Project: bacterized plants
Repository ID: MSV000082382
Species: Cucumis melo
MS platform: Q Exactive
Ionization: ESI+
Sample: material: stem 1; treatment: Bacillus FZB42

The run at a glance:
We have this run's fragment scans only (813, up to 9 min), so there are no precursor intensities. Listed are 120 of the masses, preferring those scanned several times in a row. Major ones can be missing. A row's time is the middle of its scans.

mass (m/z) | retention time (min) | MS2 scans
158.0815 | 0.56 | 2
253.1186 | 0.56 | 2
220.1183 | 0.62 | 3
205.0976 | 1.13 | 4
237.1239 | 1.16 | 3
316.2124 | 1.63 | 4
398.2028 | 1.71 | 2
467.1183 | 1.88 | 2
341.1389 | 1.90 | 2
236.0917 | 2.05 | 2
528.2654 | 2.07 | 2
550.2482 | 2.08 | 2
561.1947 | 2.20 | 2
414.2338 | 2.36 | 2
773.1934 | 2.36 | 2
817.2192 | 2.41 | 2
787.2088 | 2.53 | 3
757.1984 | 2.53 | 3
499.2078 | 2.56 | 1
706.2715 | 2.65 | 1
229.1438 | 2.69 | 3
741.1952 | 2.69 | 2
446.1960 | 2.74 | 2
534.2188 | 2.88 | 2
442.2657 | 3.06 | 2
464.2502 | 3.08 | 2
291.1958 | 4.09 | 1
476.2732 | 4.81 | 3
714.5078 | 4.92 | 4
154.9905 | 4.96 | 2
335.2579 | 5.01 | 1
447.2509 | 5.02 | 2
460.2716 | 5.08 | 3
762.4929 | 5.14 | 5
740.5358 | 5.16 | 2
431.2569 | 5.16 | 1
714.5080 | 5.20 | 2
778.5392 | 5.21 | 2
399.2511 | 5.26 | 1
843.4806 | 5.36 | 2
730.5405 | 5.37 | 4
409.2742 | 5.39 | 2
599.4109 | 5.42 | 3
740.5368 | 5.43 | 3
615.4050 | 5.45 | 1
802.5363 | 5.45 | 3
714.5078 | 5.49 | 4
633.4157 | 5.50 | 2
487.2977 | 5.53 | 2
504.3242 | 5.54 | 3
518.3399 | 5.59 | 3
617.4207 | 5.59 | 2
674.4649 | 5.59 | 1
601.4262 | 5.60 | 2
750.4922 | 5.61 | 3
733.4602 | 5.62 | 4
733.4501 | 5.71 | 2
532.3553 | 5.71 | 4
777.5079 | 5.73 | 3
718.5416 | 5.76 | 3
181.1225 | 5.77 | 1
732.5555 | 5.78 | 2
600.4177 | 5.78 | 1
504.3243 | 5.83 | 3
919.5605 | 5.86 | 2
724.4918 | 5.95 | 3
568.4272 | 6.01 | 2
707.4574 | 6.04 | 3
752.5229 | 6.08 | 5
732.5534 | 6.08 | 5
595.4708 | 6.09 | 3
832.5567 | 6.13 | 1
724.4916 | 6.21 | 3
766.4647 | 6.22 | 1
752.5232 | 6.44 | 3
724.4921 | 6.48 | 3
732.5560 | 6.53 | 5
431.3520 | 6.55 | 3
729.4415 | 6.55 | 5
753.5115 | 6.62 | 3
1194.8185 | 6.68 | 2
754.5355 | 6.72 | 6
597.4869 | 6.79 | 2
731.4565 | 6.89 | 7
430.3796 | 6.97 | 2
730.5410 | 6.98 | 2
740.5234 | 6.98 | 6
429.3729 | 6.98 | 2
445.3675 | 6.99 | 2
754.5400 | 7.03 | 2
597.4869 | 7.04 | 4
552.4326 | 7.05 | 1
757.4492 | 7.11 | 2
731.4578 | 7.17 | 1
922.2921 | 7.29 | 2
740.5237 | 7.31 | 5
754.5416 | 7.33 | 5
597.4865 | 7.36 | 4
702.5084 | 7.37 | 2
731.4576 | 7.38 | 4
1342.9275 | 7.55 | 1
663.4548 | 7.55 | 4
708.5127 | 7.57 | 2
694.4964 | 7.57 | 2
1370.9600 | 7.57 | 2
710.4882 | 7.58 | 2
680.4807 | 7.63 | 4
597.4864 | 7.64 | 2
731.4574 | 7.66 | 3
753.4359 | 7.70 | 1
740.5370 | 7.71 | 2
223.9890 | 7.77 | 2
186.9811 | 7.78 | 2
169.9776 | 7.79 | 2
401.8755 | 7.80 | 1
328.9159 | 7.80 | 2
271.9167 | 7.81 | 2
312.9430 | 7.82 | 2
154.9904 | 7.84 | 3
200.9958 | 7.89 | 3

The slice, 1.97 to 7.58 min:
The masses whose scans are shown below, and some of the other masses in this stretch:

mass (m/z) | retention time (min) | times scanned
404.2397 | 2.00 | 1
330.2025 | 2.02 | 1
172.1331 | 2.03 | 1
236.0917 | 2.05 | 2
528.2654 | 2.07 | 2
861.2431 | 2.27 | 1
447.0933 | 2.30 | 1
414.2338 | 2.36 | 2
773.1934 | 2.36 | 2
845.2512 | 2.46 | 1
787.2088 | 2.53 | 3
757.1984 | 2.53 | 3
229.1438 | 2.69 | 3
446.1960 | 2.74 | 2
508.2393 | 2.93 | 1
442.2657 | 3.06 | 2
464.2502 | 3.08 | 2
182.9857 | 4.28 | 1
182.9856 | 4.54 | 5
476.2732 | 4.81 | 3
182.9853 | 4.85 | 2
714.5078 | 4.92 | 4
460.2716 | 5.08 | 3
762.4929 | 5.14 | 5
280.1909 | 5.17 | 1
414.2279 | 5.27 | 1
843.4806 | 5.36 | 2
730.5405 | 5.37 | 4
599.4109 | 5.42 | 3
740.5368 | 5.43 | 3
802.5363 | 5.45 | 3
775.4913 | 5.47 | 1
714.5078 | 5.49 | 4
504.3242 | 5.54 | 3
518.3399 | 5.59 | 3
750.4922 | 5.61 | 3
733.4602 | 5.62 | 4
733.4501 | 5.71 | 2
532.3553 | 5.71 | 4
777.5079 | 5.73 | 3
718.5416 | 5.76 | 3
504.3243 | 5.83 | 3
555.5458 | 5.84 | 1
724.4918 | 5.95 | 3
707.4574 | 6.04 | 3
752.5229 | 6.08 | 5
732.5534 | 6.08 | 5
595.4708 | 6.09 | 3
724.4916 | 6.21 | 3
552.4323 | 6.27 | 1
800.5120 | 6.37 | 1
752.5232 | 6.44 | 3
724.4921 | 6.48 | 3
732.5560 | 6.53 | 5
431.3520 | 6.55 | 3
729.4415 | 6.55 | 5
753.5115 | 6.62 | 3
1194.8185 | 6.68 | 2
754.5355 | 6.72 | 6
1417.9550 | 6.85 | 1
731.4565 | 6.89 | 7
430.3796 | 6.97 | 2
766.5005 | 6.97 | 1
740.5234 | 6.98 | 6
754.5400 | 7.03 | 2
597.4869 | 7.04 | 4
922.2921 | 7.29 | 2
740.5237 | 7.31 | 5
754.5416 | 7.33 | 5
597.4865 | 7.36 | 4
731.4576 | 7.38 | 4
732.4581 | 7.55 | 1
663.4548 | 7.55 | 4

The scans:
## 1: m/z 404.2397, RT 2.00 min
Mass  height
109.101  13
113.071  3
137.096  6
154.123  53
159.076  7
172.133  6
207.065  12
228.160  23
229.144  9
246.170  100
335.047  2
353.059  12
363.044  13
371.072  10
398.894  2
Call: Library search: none. Tentative formulas, best first: C18H34N3O7+ 0.26. Fragments with one fitting formula: 159.076 C6H11N2O3+, 154.123 C9H16NO+, 137.096 C9H13O+, 109.101 C8H13+.

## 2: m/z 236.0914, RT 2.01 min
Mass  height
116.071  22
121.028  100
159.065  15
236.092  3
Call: C12H14NO4+; most likely C12H13NO4 as [M+H]+. No structure assigned.
Assigned peaks: 116.071 C5H10NO2+ | 121.028 C7H5O2+ | 159.065 C7H11O4+ (loss of C5H3N) | 236.092 C12H14NO4+ (precursor)

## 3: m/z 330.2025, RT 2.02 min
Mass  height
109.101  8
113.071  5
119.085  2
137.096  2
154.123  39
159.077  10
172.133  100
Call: Formula only (level 4): C15H27N3O5, [M+H]+.
Assigned peaks: 109.101 C8H13+ | 113.071 C5H9N2O+ | 154.123 C9H16NO+ | 159.077 C6H11N2O3+ | 172.133 C9H18NO2+

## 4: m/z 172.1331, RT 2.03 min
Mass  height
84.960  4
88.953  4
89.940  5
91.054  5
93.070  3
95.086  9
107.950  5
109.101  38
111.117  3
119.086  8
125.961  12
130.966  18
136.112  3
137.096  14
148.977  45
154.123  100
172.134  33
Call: Composition C9H18NO2+; not identified further. Class: Fatty Acyls.
Assigned peaks: 91.054 C7H7+ | 95.086 C7H11+ (loss of C2H7NO2) | 109.101 C8H13+ (loss of CH5NO2) | 119.086 C9H11+ (loss of 2 H2O + NH3) | 137.096 C9H13O+ (loss of H2O + NH3) | 154.123 C9H16NO+ (loss of H2O) | 172.134 C9H18NO2+ (precursor)

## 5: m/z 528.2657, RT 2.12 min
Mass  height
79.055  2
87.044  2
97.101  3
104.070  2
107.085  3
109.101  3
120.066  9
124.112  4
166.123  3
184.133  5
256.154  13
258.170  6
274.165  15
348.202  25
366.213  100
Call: Ion formula probably C22H42NO13+.
Assigned peaks: 120.066 C4H10NO3+ | 124.112 C8H14N+ | 184.133 C10H18NO2+ | 256.154 C13H22NO4+ | 258.170 C13H24NO4+ | 274.165 C13H24NO5+ | 348.202 C16H30NO7+ | 366.213 C16H32NO8+

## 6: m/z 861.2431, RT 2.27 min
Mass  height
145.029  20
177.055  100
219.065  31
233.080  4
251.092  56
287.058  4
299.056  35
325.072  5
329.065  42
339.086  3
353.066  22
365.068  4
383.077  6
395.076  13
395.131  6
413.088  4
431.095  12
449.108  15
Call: Composition C40H45O21+; not identified further.
Assigned peaks: 145.029 C9H5O2+ | 177.055 C10H9O3+ | 219.065 C12H11O4+ | 251.092 C13H15O5+ | 299.056 C16H11O6+ | 325.072 C18H13O6+ | 329.065 C17H13O7+ | 353.066 C19H13O7+ | 383.077 C20H15O8+ | 395.076 C21H15O8+ | 449.108 C21H21O11+

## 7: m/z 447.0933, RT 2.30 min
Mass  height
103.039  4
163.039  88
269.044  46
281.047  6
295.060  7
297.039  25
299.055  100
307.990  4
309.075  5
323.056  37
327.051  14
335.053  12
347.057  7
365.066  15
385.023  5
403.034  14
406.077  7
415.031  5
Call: C21H19O11+; most likely C21H18O11 as [M+H]+. No structure assigned.
Assigned peaks: 103.039 C4H7O3+ | 163.039 C9H7O3+ | 269.044 C15H9O5+ | 295.060 C17H11O5+ | 297.039 C16H9O6+ | 299.055 C16H11O6+ | 323.056 C18H11O6+ | 327.051 C17H11O7+ | 347.057 C20H11O6+ | 365.066 C20H13O7+

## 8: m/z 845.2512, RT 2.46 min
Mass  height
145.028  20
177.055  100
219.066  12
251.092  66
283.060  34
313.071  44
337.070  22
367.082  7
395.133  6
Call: Composition C40H45O20+; not identified further.
Assigned peaks: 145.028 C9H5O2+ | 177.055 C10H9O3+ | 219.066 C12H11O4+ | 251.092 C13H15O5+ | 283.060 C16H11O5+ | 313.071 C17H13O6+ | 337.070 C19H13O6+ | 367.082 C20H15O7+ | 395.133 C19H23O9+

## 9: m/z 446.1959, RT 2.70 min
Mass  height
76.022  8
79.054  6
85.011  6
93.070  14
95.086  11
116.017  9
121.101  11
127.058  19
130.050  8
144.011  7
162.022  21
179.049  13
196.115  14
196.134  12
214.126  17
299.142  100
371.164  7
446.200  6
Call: Ion formula probably C19H32N3O7S+.
Assigned peaks: 76.022 C2H6NS+ | 79.054 C6H7+ | 85.011 C4H5S+ | 93.070 C7H9+ | 95.086 C7H11+ | 116.017 C4H6NOS+ | 121.101 C9H13+ | 127.058 C7H11S+ | 130.050 C5H8NO3+ | 144.011 C5H6NO2S+ | 162.022 C5H8NO3S+ | 196.115 C11H18NS+ | 196.134 C11H18NO2+ | 214.126 C11H20NOS+ | 299.142 C14H23N2O3S+ | 371.164 C17H27N2O5S+ (loss of C2H5NO2) | 446.200 C19H32N3O7S+ (precursor)

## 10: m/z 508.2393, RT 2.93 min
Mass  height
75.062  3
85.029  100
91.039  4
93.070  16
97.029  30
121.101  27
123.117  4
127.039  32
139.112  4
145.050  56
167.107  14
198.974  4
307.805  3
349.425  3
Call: C22H38NO12+; most likely C22H34O12 as [M+NH4]+. No structure assigned. Class: Organooxygen compounds.
Assigned peaks: 85.029 C4H5O2+ | 93.070 C7H9+ | 97.029 C5H5O2+ | 121.101 C9H13+ | 127.039 C6H7O3+ | 145.050 C6H9O4+ | 167.107 C10H15O2+
Ranked candidates for C22H34O12 [M+NH4]+: jasminoside R, CC1=C(C(=O)OC2OC(COC3OC(CO)C(O)C(O)C3O)C(O)C(O)C2O)C(C)(C)CC=C1: 0.21 | CCC=CCC=CC=CC(=O)OC1OC(CO)C(O)C(O)C1OC1OC(CO)C(O)C(O)C1O: 0.06 | something else: 0.73

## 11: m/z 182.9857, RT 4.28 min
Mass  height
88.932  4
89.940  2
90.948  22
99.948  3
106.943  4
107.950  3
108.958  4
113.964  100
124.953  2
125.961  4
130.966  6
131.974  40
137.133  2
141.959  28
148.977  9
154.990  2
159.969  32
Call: Probably not a sample metabolite as such: iron adduct ion, FeC5H7N2O2+.

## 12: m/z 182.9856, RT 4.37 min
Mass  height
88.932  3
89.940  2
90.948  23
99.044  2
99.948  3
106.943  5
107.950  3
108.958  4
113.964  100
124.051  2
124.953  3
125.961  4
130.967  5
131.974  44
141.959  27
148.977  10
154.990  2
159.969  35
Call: Likely inorganic or metal-containing ion.

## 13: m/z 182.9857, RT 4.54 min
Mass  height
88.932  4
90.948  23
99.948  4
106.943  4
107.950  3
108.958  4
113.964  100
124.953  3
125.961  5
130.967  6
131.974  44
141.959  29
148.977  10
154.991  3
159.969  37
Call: Probably not a sample metabolite as such: iron adduct ion, FeC5H7N2O2+.

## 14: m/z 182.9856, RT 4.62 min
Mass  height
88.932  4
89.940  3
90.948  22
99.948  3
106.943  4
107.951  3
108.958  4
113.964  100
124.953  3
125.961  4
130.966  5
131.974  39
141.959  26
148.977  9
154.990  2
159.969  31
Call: Likely inorganic or metal-containing ion.

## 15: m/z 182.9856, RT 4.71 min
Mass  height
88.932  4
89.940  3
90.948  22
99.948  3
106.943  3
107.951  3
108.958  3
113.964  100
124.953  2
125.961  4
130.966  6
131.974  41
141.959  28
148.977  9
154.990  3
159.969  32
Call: Likely inorganic or metal-containing ion.

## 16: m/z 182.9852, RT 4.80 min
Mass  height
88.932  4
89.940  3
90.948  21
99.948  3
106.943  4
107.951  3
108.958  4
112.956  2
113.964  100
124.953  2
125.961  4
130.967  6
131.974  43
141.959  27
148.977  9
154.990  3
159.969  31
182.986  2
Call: Likely inorganic or metal-containing ion.

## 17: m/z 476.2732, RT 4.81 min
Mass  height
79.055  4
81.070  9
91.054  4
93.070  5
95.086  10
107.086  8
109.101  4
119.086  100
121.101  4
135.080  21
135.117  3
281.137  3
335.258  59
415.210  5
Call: Ion formula probably C21H44NNaO7P+. This ion alone may not settle the call.
Assigned peaks: 79.055 C6H7+ | 81.070 C6H9+ | 91.054 C7H7+ | 93.070 C7H9+ | 95.086 C7H11+ | 107.086 C8H11+ | 119.086 C9H11+ | 121.101 C9H13+ | 135.080 C9H11O+

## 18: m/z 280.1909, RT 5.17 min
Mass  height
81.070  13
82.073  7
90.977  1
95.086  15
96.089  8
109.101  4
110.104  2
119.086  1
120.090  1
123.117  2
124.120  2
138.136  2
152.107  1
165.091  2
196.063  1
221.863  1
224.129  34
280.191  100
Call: Composition C16H26NO3+; not identified further.
Assigned peaks: 81.070 C6H9+ | 95.086 C7H11+ | 109.101 C8H13+ | 123.117 C9H15+ | 165.091 C10H13O2+ | 224.129 C12H18NO3+ (loss of C4H8) | 280.191 C16H26NO3+ (precursor)

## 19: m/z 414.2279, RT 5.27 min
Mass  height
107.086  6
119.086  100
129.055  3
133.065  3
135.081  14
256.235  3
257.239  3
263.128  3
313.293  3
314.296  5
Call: C24H32NO5+; most likely C24H28O5 as [M+NH4]+. No structure assigned.
Assigned peaks: 107.086 C8H11+ | 119.086 C9H11+ | 135.081 C9H11O+

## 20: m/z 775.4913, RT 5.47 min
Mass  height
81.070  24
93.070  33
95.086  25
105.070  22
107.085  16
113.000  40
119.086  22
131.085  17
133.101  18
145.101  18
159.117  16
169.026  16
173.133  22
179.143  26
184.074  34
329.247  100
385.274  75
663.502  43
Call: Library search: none. No confident formula. Fragments with one fitting formula: 173.133 C13H17+, 159.117 C12H15+, 145.101 C11H13+, 133.101 C10H13+, 131.085 C10H11+, 119.086 C9H11+, 107.085 C8H11+, 105.070 C8H9+, 95.086 C7H11+, 93.070 C7H9+, 81.070 C6H9+.

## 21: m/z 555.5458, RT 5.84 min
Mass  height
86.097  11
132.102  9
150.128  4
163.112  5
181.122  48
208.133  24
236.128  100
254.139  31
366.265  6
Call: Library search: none. No confident formula. Fragments with one fitting formula: 132.102 C6H14NO2+, 86.097 C5H12N+.

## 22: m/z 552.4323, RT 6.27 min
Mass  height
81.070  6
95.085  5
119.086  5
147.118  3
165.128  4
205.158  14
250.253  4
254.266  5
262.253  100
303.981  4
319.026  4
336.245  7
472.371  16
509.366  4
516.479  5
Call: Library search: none. No confident formula. Fragments with one fitting formula: 95.085 C7H11+, 81.070 C6H9+.

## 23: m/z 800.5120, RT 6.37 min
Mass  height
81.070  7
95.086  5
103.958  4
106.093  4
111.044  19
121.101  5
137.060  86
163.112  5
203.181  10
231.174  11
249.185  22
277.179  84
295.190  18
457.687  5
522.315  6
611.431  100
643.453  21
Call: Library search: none. No confident formula. Fragments with one fitting formula: 111.044 C6H7O2+, 81.070 C6H9+.

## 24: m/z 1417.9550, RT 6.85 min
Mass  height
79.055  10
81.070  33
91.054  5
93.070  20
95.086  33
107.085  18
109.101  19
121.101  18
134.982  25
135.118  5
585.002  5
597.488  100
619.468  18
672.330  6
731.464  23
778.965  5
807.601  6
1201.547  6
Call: Ion formula probably C80H139O16P2+. This ion alone may not settle the call. Much of the strong signal is not assigned to this ion.

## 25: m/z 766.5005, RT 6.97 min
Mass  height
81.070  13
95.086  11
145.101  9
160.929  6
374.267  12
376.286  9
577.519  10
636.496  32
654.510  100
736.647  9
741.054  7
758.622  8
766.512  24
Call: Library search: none. No confident formula. Fragments with one fitting formula: 145.101 C11H13+, 95.086 C7H11+, 81.070 C6H9+.

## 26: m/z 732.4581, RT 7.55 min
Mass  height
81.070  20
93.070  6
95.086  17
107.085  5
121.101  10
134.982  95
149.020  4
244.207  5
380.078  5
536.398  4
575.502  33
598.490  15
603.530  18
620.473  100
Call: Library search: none. No confident formula. Fragments with one fitting formula: 121.101 C9H13+, 95.086 C7H11+, 93.070 C7H9+, 81.070 C6H9+.

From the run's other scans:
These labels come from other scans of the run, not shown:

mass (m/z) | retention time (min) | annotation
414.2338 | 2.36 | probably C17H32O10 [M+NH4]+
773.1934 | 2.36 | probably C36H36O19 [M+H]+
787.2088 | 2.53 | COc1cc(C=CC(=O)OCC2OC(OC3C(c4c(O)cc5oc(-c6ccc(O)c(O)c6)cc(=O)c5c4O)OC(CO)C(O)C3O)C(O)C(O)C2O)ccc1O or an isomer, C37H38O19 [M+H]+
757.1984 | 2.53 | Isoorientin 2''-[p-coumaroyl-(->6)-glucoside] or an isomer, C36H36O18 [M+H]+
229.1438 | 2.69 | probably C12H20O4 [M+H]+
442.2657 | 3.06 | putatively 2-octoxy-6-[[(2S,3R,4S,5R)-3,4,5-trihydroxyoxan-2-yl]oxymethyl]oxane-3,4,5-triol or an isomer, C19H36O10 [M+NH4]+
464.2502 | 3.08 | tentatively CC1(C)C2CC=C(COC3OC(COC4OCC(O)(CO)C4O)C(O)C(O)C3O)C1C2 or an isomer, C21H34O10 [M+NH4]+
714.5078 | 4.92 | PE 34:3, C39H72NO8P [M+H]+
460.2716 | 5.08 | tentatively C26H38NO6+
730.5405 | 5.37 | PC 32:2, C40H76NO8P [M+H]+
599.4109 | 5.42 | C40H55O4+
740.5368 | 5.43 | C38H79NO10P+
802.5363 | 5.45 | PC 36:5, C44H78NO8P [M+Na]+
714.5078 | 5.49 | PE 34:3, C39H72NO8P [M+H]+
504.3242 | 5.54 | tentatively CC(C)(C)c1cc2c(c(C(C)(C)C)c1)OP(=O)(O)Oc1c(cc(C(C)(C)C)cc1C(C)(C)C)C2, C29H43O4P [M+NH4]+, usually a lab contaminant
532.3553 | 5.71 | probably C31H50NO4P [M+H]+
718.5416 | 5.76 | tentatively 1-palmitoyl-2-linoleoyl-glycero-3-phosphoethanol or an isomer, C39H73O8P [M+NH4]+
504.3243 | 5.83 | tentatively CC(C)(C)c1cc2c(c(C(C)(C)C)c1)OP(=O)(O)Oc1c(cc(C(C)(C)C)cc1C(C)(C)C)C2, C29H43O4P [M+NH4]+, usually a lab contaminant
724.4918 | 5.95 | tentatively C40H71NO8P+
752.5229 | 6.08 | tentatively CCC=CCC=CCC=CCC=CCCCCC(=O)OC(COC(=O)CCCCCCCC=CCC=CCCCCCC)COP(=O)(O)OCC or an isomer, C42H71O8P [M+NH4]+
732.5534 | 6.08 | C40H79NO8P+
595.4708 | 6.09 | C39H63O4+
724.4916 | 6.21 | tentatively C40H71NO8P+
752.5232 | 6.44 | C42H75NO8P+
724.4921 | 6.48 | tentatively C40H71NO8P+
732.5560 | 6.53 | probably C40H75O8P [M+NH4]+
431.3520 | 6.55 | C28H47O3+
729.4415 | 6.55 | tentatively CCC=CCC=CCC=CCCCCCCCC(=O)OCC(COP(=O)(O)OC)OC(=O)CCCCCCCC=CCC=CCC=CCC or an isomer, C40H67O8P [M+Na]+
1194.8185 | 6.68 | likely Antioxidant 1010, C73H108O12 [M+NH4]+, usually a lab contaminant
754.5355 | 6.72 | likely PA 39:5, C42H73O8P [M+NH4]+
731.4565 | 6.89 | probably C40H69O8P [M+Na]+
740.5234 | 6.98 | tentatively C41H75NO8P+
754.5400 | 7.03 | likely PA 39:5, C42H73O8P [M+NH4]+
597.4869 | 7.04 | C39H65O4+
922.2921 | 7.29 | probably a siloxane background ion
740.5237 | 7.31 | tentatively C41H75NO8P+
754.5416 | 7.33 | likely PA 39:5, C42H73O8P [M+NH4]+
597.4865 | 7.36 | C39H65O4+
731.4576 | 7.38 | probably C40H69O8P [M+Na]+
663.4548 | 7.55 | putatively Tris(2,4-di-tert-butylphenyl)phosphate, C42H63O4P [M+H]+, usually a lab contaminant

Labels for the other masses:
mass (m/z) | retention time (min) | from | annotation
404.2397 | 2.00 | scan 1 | unknown
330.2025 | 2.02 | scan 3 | probably C15H27N3O5 [M+H]+
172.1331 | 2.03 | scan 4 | C9H18NO2+
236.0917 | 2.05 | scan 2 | probably C12H13NO4 [M+H]+
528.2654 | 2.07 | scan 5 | tentatively C22H42NO13+
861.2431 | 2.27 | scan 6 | C40H45O21+
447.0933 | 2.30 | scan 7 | probably C21H18O11 [M+H]+
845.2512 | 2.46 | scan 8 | C40H45O20+
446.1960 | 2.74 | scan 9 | tentatively C19H32N3O7S+
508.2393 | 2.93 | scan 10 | probably C22H34O12 [M+NH4]+
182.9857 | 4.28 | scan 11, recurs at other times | probably an iron adduct ion (perhaps background, or a peak's tail)
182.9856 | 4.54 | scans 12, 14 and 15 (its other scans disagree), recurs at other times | probably an inorganic or metal-containing ion (perhaps background, or a peak's tail)
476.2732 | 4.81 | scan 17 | tentatively C21H44NNaO7P+
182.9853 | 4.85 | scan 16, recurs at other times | probably an inorganic or metal-containing ion (perhaps background, or a peak's tail)
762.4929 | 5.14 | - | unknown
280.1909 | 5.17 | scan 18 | C16H26NO3+
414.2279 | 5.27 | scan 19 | probably C24H28O5 [M+NH4]+
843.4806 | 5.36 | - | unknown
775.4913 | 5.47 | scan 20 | unknown
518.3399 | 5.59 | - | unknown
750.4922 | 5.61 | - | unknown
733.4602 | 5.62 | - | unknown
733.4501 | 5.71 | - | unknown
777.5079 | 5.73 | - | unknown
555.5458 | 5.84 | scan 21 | unknown
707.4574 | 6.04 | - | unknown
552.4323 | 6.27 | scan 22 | unknown
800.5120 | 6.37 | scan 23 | unknown
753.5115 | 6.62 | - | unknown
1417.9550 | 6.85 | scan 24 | tentatively C80H139O16P2+ (the spectrum may be mixed)
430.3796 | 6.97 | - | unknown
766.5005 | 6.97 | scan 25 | unknown
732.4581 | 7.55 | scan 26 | unknown